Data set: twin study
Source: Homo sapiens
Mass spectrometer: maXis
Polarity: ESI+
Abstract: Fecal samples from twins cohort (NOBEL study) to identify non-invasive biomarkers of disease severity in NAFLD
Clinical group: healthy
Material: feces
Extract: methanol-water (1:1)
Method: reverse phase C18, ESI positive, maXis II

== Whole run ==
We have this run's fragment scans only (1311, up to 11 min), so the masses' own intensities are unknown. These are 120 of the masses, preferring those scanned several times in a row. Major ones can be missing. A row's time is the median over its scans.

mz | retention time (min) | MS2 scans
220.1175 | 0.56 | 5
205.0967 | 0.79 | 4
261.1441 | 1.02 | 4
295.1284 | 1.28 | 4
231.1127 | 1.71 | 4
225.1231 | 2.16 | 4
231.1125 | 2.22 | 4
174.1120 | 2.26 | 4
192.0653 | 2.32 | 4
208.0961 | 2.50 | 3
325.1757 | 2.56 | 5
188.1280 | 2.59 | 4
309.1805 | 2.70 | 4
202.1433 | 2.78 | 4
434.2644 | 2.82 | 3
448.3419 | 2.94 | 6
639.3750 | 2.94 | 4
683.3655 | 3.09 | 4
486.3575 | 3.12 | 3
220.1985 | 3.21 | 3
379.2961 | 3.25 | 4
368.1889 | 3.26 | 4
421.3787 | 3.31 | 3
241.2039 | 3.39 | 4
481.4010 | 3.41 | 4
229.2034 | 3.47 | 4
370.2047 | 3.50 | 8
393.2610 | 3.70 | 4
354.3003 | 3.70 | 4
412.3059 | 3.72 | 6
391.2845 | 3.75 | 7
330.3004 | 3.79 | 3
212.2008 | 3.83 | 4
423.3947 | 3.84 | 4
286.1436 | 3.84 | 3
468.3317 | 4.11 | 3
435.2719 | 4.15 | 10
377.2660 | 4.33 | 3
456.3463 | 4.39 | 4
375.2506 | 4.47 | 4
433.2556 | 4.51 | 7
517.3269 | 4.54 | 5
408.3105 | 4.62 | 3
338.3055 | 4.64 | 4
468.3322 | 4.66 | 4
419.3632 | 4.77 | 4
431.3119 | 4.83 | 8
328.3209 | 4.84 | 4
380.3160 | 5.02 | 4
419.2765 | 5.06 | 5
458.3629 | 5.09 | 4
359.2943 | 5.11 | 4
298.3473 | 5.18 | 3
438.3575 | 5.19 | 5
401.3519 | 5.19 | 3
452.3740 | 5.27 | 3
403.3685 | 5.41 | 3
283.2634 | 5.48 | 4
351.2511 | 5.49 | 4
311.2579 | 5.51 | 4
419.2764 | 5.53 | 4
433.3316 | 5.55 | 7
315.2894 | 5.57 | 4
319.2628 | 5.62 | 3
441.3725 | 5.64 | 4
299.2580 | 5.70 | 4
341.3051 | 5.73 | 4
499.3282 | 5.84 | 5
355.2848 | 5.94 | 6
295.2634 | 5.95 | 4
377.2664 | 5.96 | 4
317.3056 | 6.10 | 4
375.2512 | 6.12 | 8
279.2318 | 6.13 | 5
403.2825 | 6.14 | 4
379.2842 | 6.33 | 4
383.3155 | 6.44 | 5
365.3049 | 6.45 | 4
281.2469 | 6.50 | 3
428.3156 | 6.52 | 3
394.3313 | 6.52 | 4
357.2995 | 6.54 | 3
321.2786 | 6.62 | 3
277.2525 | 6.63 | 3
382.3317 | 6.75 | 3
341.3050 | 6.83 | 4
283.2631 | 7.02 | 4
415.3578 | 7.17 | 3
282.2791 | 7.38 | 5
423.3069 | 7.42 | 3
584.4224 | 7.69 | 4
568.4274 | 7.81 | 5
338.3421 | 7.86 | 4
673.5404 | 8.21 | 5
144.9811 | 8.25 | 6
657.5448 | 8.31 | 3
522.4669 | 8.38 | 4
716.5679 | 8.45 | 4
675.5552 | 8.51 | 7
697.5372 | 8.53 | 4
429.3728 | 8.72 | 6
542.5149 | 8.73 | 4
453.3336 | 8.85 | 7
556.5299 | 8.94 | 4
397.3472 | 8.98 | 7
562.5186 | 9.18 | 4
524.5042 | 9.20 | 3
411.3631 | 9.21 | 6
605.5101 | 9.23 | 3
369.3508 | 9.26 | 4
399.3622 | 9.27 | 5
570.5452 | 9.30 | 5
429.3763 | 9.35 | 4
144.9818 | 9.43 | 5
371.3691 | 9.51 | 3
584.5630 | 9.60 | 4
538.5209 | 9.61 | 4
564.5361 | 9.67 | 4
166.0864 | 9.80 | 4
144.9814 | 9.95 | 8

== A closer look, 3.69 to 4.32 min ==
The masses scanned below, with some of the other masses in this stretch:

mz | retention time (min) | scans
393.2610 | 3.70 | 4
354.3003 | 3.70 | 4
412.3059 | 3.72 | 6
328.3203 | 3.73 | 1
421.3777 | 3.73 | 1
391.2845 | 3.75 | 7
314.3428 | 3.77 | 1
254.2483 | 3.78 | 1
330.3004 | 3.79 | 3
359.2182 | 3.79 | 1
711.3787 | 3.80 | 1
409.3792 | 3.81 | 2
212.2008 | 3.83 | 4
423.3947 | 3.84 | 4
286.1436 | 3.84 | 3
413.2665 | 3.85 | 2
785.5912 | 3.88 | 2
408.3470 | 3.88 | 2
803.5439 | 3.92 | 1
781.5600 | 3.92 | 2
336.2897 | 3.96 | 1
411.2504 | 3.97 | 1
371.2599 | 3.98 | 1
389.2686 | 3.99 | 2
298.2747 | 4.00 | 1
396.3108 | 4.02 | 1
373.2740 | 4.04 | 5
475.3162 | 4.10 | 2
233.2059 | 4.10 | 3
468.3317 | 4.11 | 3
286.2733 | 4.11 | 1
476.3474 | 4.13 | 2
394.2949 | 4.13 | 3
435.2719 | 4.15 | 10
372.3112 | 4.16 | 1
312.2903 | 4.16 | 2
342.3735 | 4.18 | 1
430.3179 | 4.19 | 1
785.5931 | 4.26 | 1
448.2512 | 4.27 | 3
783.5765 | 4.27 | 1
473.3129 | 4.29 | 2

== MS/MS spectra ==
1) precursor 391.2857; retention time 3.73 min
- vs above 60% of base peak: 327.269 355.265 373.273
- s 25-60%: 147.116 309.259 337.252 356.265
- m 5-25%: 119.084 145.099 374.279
C24H39O4+; most likely C24H38O4 as [M+H]+. No structure assigned. Estimated probability 0.94.
Fragment ions:
  m/z 119.084 C9H11+
  m/z 147.116 C11H15+
  m/z 309.259 C23H33+
  m/z 327.269 C23H35O+
  m/z 337.252 C24H33O+
  m/z 373.273 C24H37O3+
Possible structures for C24H38O4 [M+H]+ (probability):
  12-Ketolithocholic acid, CC(CCC(=O)O)C1CCC2C3CCC4CC(O)CCC4(C)C3CC(=O)C12C, p=0.20
  3beta-Hydroxy-11-oxo-5beta-cholan-24-oic Acid, CC(CCC(=O)O)C1CCC2C3CCC4CC(O)CCC4(C)C3C(=O)CC12C, p=0.06
  3a,7k-chenodeoxy-cholic-acid, CC(CCC(=O)O)C1CCC2C3C(=O)CC4CC(O)CCC4(C)C3CCC12C, p=0.06
  7beta-Hydroxy-12-oxo-5beta-cholan-24-oic Acid, CC(CCC(=O)O)C1CCC2C3C(O)CC4CCCCC4(C)C3CC(=O)C12C, p=0.03
  something else, p=0.65

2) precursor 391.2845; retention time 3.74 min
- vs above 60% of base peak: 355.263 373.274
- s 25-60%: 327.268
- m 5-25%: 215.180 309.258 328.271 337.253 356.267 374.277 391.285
Tentatively 12-Ketolithocholic acid, CC(CCC(=O)O)C1CCC2C3CCC4CC(O)CCC4(C)C3CC(=O)C12C (C24H38O4, [M+H]+). Estimated probability 0.59. Class: Steroids and steroid derivatives.
Fragment ions:
  m/z 215.180 C16H23+
  m/z 309.258 C23H33+
  m/z 327.268 C23H35O+
  m/z 337.253 C24H33O+
  m/z 355.263 C24H35O2+
  m/z 373.274 C24H37O3+
  m/z 391.285 C24H39O4+ (precursor)
Possible structures for C24H38O4 [M+H]+ (probability):
  12-Ketolithocholic acid, CC(CCC(=O)O)C1CCC2C3CCC4CC(O)CCC4(C)C3CC(=O)C12C, p=0.59
  CC(CCC(=O)O)C1CCC2C3CCC4CCCCC4(C)C3C(=O)C(O)C12C, p=0.07
  3beta-Hydroxy-11-oxo-5beta-cholan-24-oic Acid, CC(CCC(=O)O)C1CCC2C3CCC4CC(O)CCC4(C)C3C(=O)CC12C, p=0.04
  3a,7k-chenodeoxy-cholic-acid, CC(CCC(=O)O)C1CCC2C3C(=O)CC4CC(O)CCC4(C)C3CCC12C, p=0.04
  7beta-Hydroxy-12-oxo-5beta-cholan-24-oic Acid, CC(CCC(=O)O)C1CCC2C3C(O)CC4CCCCC4(C)C3CC(=O)C12C, p=0.04
  something else, p=0.22

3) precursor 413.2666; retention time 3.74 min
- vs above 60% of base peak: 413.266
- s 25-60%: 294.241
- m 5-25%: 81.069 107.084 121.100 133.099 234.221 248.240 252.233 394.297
Best ion formula, uncertain: C24H38NaO4+. This scan alone may not settle the call.

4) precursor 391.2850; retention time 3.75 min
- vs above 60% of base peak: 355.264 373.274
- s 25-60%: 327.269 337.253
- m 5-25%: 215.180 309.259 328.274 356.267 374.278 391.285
Tentatively 12-Ketolithocholic acid, CC(CCC(=O)O)C1CCC2C3CCC4CC(O)CCC4(C)C3CC(=O)C12C (C24H38O4, [M+H]+). Estimated probability 0.58. Class: Steroids and steroid derivatives.
Fragment ions:
  m/z 327.269 C23H35O+
  m/z 337.253 C24H33O+
  m/z 355.264 C24H35O2+
  m/z 373.274 C24H37O3+
  m/z 391.285 C24H39O4+ (precursor)
Possible structures for C24H38O4 [M+H]+ (probability):
  12-Ketolithocholic acid, CC(CCC(=O)O)C1CCC2C3CCC4CC(O)CCC4(C)C3CC(=O)C12C, p=0.58
  CC(CCC(=O)O)C1CCC2C3CCC4CCCCC4(C)C3C(=O)C(O)C12C, p=0.07
  3beta-Hydroxy-11-oxo-5beta-cholan-24-oic Acid, CC(CCC(=O)O)C1CCC2C3CCC4CC(O)CCC4(C)C3C(=O)CC12C, p=0.04
  3a,7k-chenodeoxy-cholic-acid, CC(CCC(=O)O)C1CCC2C3C(=O)CC4CC(O)CCC4(C)C3CCC12C, p=0.04
  7beta-Hydroxy-12-oxo-5beta-cholan-24-oic Acid, CC(CCC(=O)O)C1CCC2C3C(O)CC4CCCCC4(C)C3CC(=O)C12C, p=0.04
  something else, p=0.23

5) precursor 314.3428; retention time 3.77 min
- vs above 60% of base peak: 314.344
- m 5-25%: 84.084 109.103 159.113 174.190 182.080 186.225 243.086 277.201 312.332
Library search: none. No formula scored well.

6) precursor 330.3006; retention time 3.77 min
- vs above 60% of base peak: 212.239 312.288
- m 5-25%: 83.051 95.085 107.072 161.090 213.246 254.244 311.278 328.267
Best ion formula, uncertain: C19H40NO3+.

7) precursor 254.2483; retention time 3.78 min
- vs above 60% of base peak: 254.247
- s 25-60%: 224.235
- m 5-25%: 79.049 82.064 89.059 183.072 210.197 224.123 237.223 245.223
Best ion formula, uncertain: C16H32NO+.

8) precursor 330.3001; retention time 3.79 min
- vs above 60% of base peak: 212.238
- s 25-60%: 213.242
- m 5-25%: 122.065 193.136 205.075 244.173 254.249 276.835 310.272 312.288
Composition C19H40NO3+; not identified further. This scan alone may not settle the call.

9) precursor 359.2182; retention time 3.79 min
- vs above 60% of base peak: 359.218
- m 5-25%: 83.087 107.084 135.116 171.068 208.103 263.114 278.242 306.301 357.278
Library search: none. No formula scored well. Small ions: 135.116 C10H15+.

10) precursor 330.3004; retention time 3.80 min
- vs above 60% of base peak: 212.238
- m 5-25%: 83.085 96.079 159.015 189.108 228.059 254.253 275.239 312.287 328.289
C19H40NO3+; most likely C19H39NO3 as [M+H]+. No structure assigned. Estimated probability 0.72.
Fragment ions:
  m/z 83.085 C6H11+
  m/z 212.238 C14H30N+
  m/z 312.287 C19H38NO2+

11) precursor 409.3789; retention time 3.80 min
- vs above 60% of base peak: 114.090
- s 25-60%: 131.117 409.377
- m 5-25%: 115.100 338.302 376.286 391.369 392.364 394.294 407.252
Best ion formula, uncertain: C25H49N2O2+. Estimated probability 0.55.
Fragment ions:
  m/z 114.090 C6H12NO+
  m/z 131.117 C6H15N2O+
  m/z 338.302 C21H40NO2+
  m/z 391.369 C25H47N2O+
  m/z 409.377 C25H49N2O2+ (precursor)

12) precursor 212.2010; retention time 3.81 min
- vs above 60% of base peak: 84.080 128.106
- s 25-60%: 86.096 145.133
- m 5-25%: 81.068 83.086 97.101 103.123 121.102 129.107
C13H26NO+; most likely C13H25NO as [M+H]+. No structure assigned. Estimated probability 0.73.
Fragment ions:
  m/z 83.086 C6H11+
  m/z 84.080 C5H10N+
  m/z 86.096 C5H12N+
  m/z 97.101 C7H13+
  m/z 128.106 C7H14NO+

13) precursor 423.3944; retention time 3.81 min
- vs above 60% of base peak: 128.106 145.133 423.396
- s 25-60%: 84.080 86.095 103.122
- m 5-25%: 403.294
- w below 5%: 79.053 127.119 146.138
Elutes with scan 12, and together they fit one molecule, C13H25NO, as [M+H]+ there and [2M+H]+ here. So this ion is probably C26H51N2O2+.
Fragment ions:
  m/z 84.080 C5H10N+
  m/z 86.095 C5H12N+
  m/z 103.122 C5H15N2+
  m/z 128.106 C7H14NO+
  m/z 145.133 C7H17N2O+
  m/z 423.396 C26H51N2O2+ (precursor)

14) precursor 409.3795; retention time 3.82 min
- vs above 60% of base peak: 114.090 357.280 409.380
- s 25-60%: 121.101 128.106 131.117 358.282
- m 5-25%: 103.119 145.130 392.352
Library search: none. No formula scored well. Precursor loses NH3 to 392.352. Small ions: 121.101 C9H13+.

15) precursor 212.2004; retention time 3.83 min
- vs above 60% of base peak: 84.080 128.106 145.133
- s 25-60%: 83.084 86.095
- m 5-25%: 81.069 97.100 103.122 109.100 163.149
C13H26NO+; most likely C13H25NO as [M+H]+. No structure assigned. Estimated probability 0.73.
Fragment ions:
  m/z 81.069 C6H9+
  m/z 83.084 C6H11+
  m/z 84.080 C5H10N+
  m/z 86.095 C5H12N+
  m/z 97.100 C7H13+
  m/z 109.100 C8H13+
  m/z 128.106 C7H14NO+

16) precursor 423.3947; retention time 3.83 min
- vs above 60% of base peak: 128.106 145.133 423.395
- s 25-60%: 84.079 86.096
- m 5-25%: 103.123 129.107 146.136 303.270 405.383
Comes out with scan 12, and together they fit one molecule, C13H25NO, as [M+H]+ there and [2M+H]+ here. So this ion is probably C26H51N2O2+.
Fragment ions:
  m/z 86.096 C5H12N+
  m/z 103.123 C5H15N2+
  m/z 128.106 C7H14NO+
  m/z 145.133 C7H17N2O+
  m/z 405.383 C26H49N2O+
  m/z 423.395 C26H51N2O2+ (precursor)

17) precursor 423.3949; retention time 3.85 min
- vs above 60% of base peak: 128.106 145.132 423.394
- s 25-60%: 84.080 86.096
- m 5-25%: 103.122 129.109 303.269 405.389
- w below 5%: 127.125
Comes out with scan 12, and together they fit one molecule, C13H25NO, as [M+H]+ there and [2M+H]+ here. So this ion is probably C26H51N2O2+.
Fragment ions:
  m/z 84.080 C5H10N+
  m/z 86.096 C5H12N+
  m/z 103.122 C5H15N2+
  m/z 128.106 C7H14NO+
  m/z 145.132 C7H17N2O+
  m/z 423.394 C26H51N2O2+ (precursor)

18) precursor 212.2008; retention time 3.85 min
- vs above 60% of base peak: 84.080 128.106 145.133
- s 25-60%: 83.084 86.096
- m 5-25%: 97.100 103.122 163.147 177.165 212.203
C13H26NO+; most likely C13H25NO as [M+H]+. No structure assigned. Estimated probability 0.73.
Fragment ions:
  m/z 83.084 C6H11+
  m/z 84.080 C5H10N+
  m/z 86.096 C5H12N+
  m/z 97.100 C7H13+
  m/z 128.106 C7H14NO+
  m/z 163.147 C12H19+

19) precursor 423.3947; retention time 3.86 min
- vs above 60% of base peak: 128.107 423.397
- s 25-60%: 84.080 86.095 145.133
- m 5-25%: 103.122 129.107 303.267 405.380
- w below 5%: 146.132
Comes out with scan 12, and the two masses fit one molecule, C13H25NO, as [M+H]+ there and [2M+H]+ here. Going by this scan only: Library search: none. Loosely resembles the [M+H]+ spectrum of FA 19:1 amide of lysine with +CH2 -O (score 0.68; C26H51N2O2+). Formula candidates: C26H51N2O2+, score 0.74. The first would be C26H50N2O2 as [M+H]+. Assuming C26H51N2O2+: assigned ions: 405.380 C26H49N2O+, 145.133 C7H17N2O+, 128.107 C7H14NO+, 103.122 C5H15N2+, 86.095 C5H12N+, 84.080 C5H10N+.

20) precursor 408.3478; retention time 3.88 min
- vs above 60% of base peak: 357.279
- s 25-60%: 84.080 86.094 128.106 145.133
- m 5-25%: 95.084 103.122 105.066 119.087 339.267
Best ion formula, uncertain: C25H46NO3+. Much of the strong signal is not assigned to this ion.

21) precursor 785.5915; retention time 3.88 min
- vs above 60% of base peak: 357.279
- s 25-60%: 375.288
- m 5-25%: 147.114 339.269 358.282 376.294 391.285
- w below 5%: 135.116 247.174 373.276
Composition C48H81O8+; not identified further. Estimated probability 1.00. Class: Steroids and steroid derivatives.
Fragment ions:
  m/z 135.116 C10H15+
  m/z 339.269 C24H35O+
  m/z 357.279 C24H37O2+
  m/z 375.288 C24H39O3+
  m/z 391.285 C24H39O4+

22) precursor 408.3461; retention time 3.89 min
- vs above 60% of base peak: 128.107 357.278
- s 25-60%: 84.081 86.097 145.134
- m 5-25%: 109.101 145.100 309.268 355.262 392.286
Best ion formula, uncertain: C25H46NO3+.

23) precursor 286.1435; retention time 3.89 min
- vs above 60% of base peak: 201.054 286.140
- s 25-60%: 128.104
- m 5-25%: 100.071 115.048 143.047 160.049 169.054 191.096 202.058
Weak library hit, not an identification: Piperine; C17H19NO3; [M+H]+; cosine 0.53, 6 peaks. No formula scored well.

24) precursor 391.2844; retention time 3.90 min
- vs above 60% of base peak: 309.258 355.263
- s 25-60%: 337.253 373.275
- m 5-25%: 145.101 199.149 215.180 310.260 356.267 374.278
Putatively 12-Ketolithocholic acid (C24H38O4, [M+H]+): CC(CCC(=O)O)C1CCC2C3CCC4CC(O)CCC4(C)C3CC(=O)C12C. (Lipids and lipid-like molecules > Steroids and steroid derivatives).
Fragment ions:
  m/z 145.101 C11H13+
  m/z 199.149 C15H19+
  m/z 215.180 C16H23+
  m/z 309.258 C23H33+
  m/z 337.253 C24H33O+
  m/z 355.263 C24H35O2+
  m/z 373.275 C24H37O3+

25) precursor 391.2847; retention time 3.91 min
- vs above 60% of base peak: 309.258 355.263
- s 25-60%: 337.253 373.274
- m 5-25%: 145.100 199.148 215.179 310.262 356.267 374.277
Putatively 12-Ketolithocholic acid (C24H38O4, [M+H]+): CC(CCC(=O)O)C1CCC2C3CCC4CC(O)CCC4(C)C3CC(=O)C12C. Compound class: Lipids and lipid-like molecules > Steroids and steroid derivatives.
Fragment ions:
  m/z 145.100 C11H13+
  m/z 199.148 C15H19+
  m/z 215.179 C16H23+
  m/z 309.258 C23H33+
  m/z 337.253 C24H33O+
  m/z 355.263 C24H35O2+
  m/z 373.274 C24H37O3+

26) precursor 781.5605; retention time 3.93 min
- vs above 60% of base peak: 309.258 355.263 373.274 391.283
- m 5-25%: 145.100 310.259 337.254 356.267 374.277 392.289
Composition C48H77O8+; not identified further. Estimated probability 1.00.
Fragment ions:
  m/z 145.100 C11H13+
  m/z 309.258 C23H33+
  m/z 337.254 C24H33O+
  m/z 355.263 C24H35O2+
  m/z 373.274 C24H37O3+
  m/z 391.283 C24H39O4+

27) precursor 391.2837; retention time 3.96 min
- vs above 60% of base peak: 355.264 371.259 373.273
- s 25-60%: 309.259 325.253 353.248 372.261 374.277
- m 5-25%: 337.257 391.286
Composition C24H39O4+; not identified further. Estimated probability 1.00. Class: Steroids and steroid derivatives.
Fragment ions:
  m/z 325.253 C23H33O+
  m/z 355.264 C24H35O2+
  m/z 373.273 C24H37O3+
  m/z 391.286 C24H39O4+ (precursor)

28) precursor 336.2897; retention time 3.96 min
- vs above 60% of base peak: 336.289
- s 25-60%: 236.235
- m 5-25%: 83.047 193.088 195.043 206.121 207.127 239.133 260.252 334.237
Composition C21H38NO2+; not identified further.

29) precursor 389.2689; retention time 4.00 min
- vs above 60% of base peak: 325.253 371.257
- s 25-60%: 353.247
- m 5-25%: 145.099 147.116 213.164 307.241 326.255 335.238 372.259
Tentatively 3,12-Diketocholanic acid, CC(CCC(=O)O)C1CCC2C3CCC4CC(=O)CCC4(C)C3CC(=O)C12C or a related isomer (C24H36O4, [M+H]+). Estimated probability 0.51. Class: Steroids and steroid derivatives.
Fragment ions:
  m/z 147.116 C11H15+
  m/z 213.164 C16H21+
  m/z 307.241 C23H31+
  m/z 325.253 C23H33O+
  m/z 353.247 C24H33O2+
  m/z 371.257 C24H35O3+
Possible structures for C24H36O4 [M+H]+ (probability):
  3,12-Diketocholanic acid, CC(CCC(=O)O)C1CCC2C3CCC4CC(=O)CCC4(C)C3CC(=O)C12C, p=0.32
  7,12-Dioxo-5beta-cholan-24-oic acid, CC(CCC(=O)O)C1CCC2C3C(=O)CC4CCCCC4(C)C3CC(=O)C12C, p=0.05
  something else, p=0.63

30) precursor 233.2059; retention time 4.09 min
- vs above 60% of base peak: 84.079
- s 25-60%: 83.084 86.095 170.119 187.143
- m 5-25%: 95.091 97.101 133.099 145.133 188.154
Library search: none. No formula scored well.

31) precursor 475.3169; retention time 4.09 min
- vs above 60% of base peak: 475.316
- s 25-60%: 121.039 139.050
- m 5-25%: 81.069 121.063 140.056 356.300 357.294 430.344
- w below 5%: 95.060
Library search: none. No formula scored well. Small ions: 95.060 C5H7N2+, 81.069 C6H9+.

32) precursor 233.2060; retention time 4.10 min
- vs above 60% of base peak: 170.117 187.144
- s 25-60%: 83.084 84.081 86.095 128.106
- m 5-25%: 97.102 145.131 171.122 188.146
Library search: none. No formula scored well.

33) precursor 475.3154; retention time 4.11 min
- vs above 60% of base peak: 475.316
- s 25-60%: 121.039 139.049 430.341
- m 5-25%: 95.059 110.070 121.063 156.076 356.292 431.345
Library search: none. No formula scored well.

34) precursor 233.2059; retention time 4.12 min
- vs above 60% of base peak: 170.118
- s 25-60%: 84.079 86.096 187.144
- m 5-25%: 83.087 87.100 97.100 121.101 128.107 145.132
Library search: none. No formula scored well. Small ions: 86.096 C5H12N+. Commonly read as 86.096 (leucine or isoleucine immonium), though other structures fit.

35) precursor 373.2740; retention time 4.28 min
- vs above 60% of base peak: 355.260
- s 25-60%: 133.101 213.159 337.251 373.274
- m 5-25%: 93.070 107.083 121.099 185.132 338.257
Composition C24H37O3+; not identified further. Estimated probability 1.00. Class: Steroids and steroid derivatives. May be an in-source fragment.
Fragment ions:
  m/z 93.070 C7H9+
  m/z 133.101 C10H13+
  m/z 185.132 C14H17+
  m/z 337.251 C24H33O+
  m/z 338.257 C24H34O+•
  m/z 355.260 C24H35O2+
  m/z 373.274 C24H37O3+ (precursor)

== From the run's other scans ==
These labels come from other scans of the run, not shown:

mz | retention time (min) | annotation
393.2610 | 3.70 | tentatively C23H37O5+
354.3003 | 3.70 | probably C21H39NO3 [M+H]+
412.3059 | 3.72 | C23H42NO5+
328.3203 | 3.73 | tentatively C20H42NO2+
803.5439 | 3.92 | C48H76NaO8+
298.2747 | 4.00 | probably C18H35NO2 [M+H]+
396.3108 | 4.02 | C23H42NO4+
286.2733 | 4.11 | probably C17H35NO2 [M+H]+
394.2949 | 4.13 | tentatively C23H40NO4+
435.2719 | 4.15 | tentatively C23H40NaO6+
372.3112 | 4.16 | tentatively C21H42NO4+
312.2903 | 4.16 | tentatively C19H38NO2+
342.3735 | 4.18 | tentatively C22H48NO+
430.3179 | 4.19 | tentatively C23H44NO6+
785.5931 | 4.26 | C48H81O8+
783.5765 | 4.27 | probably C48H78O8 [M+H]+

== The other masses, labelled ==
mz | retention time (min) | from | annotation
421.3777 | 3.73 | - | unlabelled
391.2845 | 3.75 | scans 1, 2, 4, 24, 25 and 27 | putatively 12-Ketolithocholic acid, C24H38O4 [M+H]+
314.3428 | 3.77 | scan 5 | unlabelled
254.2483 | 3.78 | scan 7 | tentatively C16H32NO+
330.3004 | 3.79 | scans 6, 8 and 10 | probably C19H39NO3 [M+H]+
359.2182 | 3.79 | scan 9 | unlabelled
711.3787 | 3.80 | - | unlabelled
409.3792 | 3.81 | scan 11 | tentatively C25H49N2O2+
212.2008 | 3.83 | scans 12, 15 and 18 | probably C13H25NO [M+H]+
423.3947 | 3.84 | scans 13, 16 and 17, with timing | probably [2M+H]+ of the molecule that gives 212.2008 (C13H25NO)
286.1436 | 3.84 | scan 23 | unlabelled
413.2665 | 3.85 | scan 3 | tentatively C24H38NaO4+
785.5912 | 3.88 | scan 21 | C48H81O8+
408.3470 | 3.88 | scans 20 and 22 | tentatively C25H46NO3+ (the spectrum may be mixed)
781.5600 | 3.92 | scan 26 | C48H77O8+
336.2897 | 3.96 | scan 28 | probably C21H38NO2+
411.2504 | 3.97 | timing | probably [M+Na]+ of the molecule that gives 389.2686 (tentatively 3,12-Diketocholanic acid or an isomer)
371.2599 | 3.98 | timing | probably [M+H-H2O]+ of the molecule that gives 389.2686 (tentatively 3,12-Diketocholanic acid or an isomer)
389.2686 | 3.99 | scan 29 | tentatively 3,12-Diketocholanic acid or an isomer, C24H36O4 [M+H]+
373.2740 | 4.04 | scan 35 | C24H37O3+
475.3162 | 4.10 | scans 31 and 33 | unlabelled
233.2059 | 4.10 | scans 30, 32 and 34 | unlabelled
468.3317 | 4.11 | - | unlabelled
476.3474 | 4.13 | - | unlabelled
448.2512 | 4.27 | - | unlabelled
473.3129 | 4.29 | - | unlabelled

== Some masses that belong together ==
- At 3.83 min, 2 masses probably come from one molecule, C13H25NO: 212.2008 [M+H]+ and 423.3947 [2M+H]+.
- At 3.99 min, 3 masses probably come from one molecule, tentatively 3,12-Diketocholanic acid or an isomer (C24H36O4): 389.2686 [M+H]+, 411.2504 [M+Na]+ and 371.2599 [M+H-H2O]+.